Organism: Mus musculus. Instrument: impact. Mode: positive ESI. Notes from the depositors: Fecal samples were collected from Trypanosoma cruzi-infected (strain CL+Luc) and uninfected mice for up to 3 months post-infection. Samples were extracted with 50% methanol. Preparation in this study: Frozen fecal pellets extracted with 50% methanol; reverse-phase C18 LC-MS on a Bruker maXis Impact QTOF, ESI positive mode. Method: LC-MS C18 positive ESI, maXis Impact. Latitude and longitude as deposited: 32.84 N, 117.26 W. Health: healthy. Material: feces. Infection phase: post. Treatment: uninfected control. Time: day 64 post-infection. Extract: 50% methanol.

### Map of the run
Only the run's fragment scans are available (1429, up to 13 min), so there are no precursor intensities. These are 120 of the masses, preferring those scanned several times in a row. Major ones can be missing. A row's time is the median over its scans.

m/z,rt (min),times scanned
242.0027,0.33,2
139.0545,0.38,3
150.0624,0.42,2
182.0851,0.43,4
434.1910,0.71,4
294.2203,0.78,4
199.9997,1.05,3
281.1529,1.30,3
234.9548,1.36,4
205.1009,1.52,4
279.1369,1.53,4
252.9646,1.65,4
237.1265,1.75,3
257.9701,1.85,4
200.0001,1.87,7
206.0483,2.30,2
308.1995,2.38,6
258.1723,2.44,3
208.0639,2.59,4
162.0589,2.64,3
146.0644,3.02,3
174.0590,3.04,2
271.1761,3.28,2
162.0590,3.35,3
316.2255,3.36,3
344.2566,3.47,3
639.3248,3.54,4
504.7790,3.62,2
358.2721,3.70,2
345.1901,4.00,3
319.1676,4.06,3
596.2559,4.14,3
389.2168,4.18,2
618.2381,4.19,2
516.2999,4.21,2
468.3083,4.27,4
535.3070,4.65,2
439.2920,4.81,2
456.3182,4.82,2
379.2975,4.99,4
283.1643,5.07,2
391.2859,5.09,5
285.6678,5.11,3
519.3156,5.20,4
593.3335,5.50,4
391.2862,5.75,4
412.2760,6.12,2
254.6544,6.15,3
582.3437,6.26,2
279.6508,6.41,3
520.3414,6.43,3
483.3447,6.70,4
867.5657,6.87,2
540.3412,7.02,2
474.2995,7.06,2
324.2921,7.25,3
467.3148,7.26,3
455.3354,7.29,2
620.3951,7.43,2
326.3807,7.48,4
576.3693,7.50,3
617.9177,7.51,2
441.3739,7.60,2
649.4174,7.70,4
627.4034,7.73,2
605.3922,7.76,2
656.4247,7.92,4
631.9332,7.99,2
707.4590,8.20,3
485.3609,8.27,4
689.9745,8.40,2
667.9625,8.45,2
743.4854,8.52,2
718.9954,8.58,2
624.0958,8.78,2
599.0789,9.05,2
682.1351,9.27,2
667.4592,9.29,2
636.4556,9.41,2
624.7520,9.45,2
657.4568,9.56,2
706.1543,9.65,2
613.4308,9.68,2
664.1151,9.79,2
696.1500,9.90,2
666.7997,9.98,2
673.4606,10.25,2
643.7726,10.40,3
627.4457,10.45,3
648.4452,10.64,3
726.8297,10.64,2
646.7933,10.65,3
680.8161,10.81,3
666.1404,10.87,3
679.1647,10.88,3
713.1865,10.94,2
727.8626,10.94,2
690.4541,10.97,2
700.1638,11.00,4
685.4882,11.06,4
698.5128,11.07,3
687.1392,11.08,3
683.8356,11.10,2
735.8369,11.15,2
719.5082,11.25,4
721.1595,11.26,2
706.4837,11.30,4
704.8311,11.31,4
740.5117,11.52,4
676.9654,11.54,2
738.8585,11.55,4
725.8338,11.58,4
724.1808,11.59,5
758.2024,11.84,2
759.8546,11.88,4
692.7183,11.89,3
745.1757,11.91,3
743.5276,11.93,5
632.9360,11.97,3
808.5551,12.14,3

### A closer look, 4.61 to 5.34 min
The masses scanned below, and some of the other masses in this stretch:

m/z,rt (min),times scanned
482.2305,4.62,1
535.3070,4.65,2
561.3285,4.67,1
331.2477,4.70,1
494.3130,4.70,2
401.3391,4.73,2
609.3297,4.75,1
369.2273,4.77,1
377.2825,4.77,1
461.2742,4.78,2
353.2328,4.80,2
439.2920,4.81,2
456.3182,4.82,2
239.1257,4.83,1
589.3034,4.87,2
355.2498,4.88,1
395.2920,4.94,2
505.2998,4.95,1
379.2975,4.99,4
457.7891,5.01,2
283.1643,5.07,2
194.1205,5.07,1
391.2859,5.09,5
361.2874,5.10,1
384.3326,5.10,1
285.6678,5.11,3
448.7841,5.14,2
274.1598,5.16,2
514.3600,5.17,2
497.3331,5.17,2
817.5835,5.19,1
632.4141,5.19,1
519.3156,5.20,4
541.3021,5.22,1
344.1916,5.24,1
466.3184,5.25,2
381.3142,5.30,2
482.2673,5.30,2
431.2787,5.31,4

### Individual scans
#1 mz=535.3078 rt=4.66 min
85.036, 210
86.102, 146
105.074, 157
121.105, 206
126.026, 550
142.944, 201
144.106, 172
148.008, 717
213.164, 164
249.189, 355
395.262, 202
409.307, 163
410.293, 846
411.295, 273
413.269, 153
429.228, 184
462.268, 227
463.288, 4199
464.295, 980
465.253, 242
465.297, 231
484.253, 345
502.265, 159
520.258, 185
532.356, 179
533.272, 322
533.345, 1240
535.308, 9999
Likely formula C25H46N2O8S ([M+H]+, ion C25H47N2O8S+). A better scan would help confirm this. Confidence 0.75.
Possible structures for C25H46N2O8S [M+H]+ (probability): C[N+](C)(C)CC(CC(=O)[O-])OC(=O)CCCCCCCC=CCCCCCC(=O)NCCS(=O)(=O)O (in silico) (16%); not listed (84%)
Fragment ions: 148.008 C4H6NO3S+; 463.288 C22H43N2O6S+ (loss of C3H4O2); 465.253 C22H41O8S+ (loss of C3H6N2); 535.308 C25H47N2O8S+ (precursor)

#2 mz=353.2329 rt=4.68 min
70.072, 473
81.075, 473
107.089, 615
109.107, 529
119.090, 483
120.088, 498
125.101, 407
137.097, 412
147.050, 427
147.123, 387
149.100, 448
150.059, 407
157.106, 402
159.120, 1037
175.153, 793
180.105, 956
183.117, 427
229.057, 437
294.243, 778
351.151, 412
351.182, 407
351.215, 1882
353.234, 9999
Ion formula C20H33O5+; adduct and structure open. A better scan would help confirm this.

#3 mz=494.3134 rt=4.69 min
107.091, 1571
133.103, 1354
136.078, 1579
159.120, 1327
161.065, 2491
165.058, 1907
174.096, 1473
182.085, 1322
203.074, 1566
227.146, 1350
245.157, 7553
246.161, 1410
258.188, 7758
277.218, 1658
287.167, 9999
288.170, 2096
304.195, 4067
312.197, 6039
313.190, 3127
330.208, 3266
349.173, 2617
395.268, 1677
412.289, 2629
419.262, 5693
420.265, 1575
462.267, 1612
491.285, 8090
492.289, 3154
Best ion formula, uncertain: C27H44NO7+. The call may need more than this one scan. Confidence 0.75.
Fragment ions: 133.103 C10H13+; 136.078 C8H10NO+; 227.146 C16H19O+; 245.157 C16H21O2+; 258.188 C17H24NO+; 277.218 C18H29O2+; 287.167 C18H23O3+; 304.195 C18H26NO3+; 330.208 C20H28NO3+; 412.289 C26H38NO3+

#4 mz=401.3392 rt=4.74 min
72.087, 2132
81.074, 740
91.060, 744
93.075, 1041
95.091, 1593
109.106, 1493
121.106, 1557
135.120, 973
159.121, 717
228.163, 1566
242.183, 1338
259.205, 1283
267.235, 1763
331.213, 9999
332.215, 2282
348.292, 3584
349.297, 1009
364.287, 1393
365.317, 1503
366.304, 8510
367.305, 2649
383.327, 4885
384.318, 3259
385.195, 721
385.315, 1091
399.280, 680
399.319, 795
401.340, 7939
Likely formula C22H44N2O4 ([M+H]+, ion C22H45N2O4+).

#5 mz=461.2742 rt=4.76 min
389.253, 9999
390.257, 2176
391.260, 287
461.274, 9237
Likely formula C21H42O9 ([M+Na]+, ion C21H42NaO9+). Confidence 0.78.
Possible structures for C21H42O9 [M+Na]+ (probability): CC(O)COC(C)COC(C)COC(C)COC(C)COC(C)COCCC(=O)O (24%); CC(O)COC(C)COC(C)COC(C)COC(C)COC(C)COC(C)C(=O)O (in silico) (11%); not listed (65%)

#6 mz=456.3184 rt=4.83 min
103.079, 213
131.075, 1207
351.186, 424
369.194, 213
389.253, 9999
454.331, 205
Appears at about the same time as scan 5, and together they fit one molecule, C21H42O9, as [M+Na]+ there and [M+NH4]+ here. That would make the ion C21H46NO9+.

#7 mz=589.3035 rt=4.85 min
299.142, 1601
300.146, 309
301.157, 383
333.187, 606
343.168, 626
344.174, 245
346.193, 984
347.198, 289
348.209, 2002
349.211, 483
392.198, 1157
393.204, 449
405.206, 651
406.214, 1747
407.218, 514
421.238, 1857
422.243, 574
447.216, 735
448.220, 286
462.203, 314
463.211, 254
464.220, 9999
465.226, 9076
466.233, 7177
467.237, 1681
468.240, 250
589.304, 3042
Likely formula C33H40N4O6 ([M+H]+, ion C33H41N4O6+). Confidence 0.87. Class: Tetrapyrroles and derivatives.
Possible structures for C33H40N4O6 [M+H]+ (probability): CC=C1C(=CC2=NC(=Cc3[nH]c(CC4NC(=O)C(CC)=C4C)c(C)c3CCC(=O)O)C(CCC(=O)O)=C2C)NC(=O)C1C (in silico) (13%); not listed (87%)
Fragment ions: 299.142 C17H19N2O3+; 333.187 C23H25O2+; 343.168 C19H23N2O4+; 346.193 C22H24N3O+; 348.209 C22H26N3O+; 392.198 C23H26N3O3+; 406.214 C24H28N3O3+; 447.216 C28H31O5+; 464.220 C26H30N3O5+; 465.226 C28H33O6+; 466.233 C26H32N3O5+; 589.304 C33H41N4O6+ (precursor)

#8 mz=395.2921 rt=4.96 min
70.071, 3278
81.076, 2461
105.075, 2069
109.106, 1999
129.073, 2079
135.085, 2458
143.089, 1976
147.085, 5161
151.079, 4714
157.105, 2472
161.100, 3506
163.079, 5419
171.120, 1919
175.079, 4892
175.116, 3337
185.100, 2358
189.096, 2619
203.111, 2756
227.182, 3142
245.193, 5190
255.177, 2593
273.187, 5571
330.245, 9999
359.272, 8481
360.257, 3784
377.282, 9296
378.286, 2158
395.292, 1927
Ion formula C22H39N2O4+; adduct and structure open. A better scan would help confirm this. Much of the strong signal is not assigned to this ion.

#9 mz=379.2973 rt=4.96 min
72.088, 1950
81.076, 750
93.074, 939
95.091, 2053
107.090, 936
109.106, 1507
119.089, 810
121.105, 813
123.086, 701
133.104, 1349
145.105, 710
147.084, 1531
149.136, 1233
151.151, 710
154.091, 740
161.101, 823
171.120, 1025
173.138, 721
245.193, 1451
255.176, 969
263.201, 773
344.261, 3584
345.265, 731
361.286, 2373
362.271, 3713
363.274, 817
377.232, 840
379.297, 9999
Ion formula C22H39N2O3+; adduct and structure open.

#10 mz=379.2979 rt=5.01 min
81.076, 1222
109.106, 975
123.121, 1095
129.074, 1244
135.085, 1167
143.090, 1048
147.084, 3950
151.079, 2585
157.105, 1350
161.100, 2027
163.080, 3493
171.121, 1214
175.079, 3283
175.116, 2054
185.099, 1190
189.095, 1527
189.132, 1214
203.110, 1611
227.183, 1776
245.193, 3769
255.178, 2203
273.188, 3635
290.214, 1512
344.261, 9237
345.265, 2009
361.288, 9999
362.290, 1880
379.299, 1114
Best ion formula, uncertain: C22H39N2O3+. A better scan would help confirm this. Much of the strong signal is not assigned to this ion.

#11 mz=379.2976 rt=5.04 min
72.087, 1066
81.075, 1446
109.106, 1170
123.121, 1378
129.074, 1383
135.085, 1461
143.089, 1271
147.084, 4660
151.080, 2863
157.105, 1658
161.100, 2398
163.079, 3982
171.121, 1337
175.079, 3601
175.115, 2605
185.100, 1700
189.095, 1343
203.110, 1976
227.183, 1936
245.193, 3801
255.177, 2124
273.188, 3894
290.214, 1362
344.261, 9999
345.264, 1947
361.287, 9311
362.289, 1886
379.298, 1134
Best ion formula, uncertain: C22H39N2O3+. Much of the strong signal is not assigned to this ion.

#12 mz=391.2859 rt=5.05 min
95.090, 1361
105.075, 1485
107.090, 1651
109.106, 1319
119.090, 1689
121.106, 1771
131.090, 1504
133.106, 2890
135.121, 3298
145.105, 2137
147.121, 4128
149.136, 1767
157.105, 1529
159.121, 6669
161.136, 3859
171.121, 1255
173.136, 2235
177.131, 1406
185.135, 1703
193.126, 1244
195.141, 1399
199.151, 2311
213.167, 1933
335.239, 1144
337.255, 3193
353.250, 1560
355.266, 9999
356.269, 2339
Ion formula C24H39O4+; adduct and structure open. A better scan would help confirm this. Much of the strong signal is not assigned to this ion.

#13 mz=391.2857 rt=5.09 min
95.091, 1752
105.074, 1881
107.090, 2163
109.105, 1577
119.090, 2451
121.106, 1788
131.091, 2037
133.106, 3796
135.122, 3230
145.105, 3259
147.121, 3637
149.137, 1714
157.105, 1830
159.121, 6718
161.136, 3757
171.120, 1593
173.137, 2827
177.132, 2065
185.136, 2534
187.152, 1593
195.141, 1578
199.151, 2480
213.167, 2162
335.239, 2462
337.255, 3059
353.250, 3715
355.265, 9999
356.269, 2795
Ion formula C24H39O4+; adduct and structure open. A better scan would help confirm this. Much of the strong signal is not assigned to this ion.

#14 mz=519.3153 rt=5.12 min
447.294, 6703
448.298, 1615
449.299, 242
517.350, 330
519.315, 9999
Best ion formula, uncertain: C24H48NaO10+. This ion alone may not settle the call. Confidence 0.72.

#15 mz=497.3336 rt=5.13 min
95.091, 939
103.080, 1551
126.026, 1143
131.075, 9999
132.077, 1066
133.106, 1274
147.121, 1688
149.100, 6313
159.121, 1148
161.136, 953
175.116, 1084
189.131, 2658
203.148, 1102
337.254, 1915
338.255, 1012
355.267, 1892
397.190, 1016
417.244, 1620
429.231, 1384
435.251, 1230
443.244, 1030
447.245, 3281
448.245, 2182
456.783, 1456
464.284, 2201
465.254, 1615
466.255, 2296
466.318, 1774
Best ion formula, uncertain: C24H49O10+. This ion alone may not settle the call. Much of the strong signal is not assigned to this ion.

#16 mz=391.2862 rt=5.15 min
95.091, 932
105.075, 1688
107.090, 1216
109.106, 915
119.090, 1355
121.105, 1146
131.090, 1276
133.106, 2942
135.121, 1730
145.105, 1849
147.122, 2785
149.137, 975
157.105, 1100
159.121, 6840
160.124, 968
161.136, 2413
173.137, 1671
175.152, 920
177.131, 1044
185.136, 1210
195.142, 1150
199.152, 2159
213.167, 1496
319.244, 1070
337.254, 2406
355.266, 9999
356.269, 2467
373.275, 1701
Ion formula C24H39O4+; adduct and structure open. A better scan would help confirm this. Much of the strong signal is not assigned to this ion.

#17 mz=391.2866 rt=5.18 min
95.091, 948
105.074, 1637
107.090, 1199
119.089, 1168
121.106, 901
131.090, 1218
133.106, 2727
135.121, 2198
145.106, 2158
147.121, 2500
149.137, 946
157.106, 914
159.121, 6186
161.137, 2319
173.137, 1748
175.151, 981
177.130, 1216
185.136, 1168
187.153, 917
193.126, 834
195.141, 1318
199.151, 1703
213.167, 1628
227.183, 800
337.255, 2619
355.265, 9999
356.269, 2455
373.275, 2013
Ion formula C24H39O4+; adduct and structure open. A better scan would help confirm this. Much of the strong signal is not assigned to this ion.

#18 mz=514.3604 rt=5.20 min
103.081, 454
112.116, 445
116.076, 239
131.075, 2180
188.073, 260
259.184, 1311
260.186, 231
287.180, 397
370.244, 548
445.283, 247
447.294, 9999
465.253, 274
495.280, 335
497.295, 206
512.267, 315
Best ion formula, uncertain: C24H52NO10+. A better scan would help confirm this. Confidence 0.74.
Fragment ions: 370.244 C16H36NO8+; 447.294 C23H43O8+

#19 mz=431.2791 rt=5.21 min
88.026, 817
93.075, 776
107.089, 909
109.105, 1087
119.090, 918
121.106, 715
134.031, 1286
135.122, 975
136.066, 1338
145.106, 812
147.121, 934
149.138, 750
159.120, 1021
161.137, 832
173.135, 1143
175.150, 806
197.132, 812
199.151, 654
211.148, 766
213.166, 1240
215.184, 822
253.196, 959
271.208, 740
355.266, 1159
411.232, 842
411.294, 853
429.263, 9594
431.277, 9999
Best ion formula, uncertain: C24H40NaO5+.

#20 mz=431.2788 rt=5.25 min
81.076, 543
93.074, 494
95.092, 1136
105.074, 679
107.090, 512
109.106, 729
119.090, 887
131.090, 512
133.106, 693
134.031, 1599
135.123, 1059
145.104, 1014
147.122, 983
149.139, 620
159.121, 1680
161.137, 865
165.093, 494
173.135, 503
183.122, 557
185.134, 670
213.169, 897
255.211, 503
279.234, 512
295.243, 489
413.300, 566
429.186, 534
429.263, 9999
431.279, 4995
Best ion formula, uncertain: C24H40NaO5+.

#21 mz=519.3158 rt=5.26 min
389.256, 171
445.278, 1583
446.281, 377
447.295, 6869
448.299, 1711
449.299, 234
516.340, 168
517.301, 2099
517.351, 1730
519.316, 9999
Likely formula C24H48O10 ([M+Na]+, ion C24H48NaO10+). A better scan would help confirm this. Confidence 0.77.
Possible structures for C24H48O10 [M+Na]+ (probability): CC(O)COC(C)COC(C)COC(C)COC(C)COC(C)COC(C)COCCC(=O)O (16%); CC(O)COC(C)COC(C)COC(C)COC(C)COC(C)COC(C)COC(C)C(=O)O (in silico) (3%); not listed (81%)

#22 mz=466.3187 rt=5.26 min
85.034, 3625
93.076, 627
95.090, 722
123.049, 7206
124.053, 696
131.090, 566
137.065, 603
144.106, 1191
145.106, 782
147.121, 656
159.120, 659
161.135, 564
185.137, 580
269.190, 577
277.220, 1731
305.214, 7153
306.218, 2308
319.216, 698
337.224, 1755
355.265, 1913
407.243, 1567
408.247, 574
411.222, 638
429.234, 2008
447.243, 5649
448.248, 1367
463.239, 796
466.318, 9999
Likely formula C26H43NO6 ([M+H]+, ion C26H44NO6+).

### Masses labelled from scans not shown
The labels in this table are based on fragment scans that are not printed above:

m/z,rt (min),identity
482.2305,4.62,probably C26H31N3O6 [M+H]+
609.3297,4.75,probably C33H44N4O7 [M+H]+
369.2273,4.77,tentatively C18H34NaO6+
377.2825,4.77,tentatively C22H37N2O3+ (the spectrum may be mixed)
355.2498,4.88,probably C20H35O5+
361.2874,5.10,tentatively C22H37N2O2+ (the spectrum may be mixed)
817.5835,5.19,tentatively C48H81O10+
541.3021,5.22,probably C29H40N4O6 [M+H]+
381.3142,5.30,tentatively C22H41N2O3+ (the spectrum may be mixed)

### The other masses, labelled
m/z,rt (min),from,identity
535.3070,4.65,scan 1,probably C25H46N2O8S [M+H]+
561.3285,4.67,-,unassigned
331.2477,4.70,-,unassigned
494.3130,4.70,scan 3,tentatively C27H44NO7+
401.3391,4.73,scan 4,probably C22H44N2O4 [M+H]+
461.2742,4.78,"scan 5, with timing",probably [M+Na]+ of the molecule that gives 456.3182 (C21H42O9)
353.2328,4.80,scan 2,probably C20H33O5+
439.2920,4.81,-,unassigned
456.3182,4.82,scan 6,probably C21H42O9 [M+NH4]+
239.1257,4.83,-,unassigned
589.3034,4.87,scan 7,probably C33H40N4O6 [M+H]+
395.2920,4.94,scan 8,probably C22H39N2O4+ (the spectrum may be mixed)
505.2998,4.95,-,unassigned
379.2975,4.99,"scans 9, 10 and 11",probably C22H39N2O3+
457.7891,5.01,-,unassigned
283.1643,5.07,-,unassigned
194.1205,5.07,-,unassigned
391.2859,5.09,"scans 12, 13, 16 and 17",probably C24H39O4+ (the spectrum may be mixed)
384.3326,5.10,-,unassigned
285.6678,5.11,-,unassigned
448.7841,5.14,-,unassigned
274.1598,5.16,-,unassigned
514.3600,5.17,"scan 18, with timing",probably [M+NH4]+ of the molecule that gives 519.3156 (C24H48O10)
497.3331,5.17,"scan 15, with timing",probably [M+H]+ of the molecule that gives 519.3156 (C24H48O10)
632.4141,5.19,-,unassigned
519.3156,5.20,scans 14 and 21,probably C24H48O10 [M+Na]+
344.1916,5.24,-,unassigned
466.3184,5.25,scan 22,probably C26H43NO6 [M+H]+
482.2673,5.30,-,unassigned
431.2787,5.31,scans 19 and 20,tentatively C24H40NaO5+

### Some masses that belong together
- At 4.82 min, 2 masses probably come from one molecule, C21H42O9: 456.3182 [M+NH4]+ and 461.2742 [M+Na]+.
- At 5.20 min, 3 masses probably come from one molecule, C24H48O10: 519.3156 [M+Na]+, 497.3331 [M+H]+ and 514.3600 [M+NH4]+.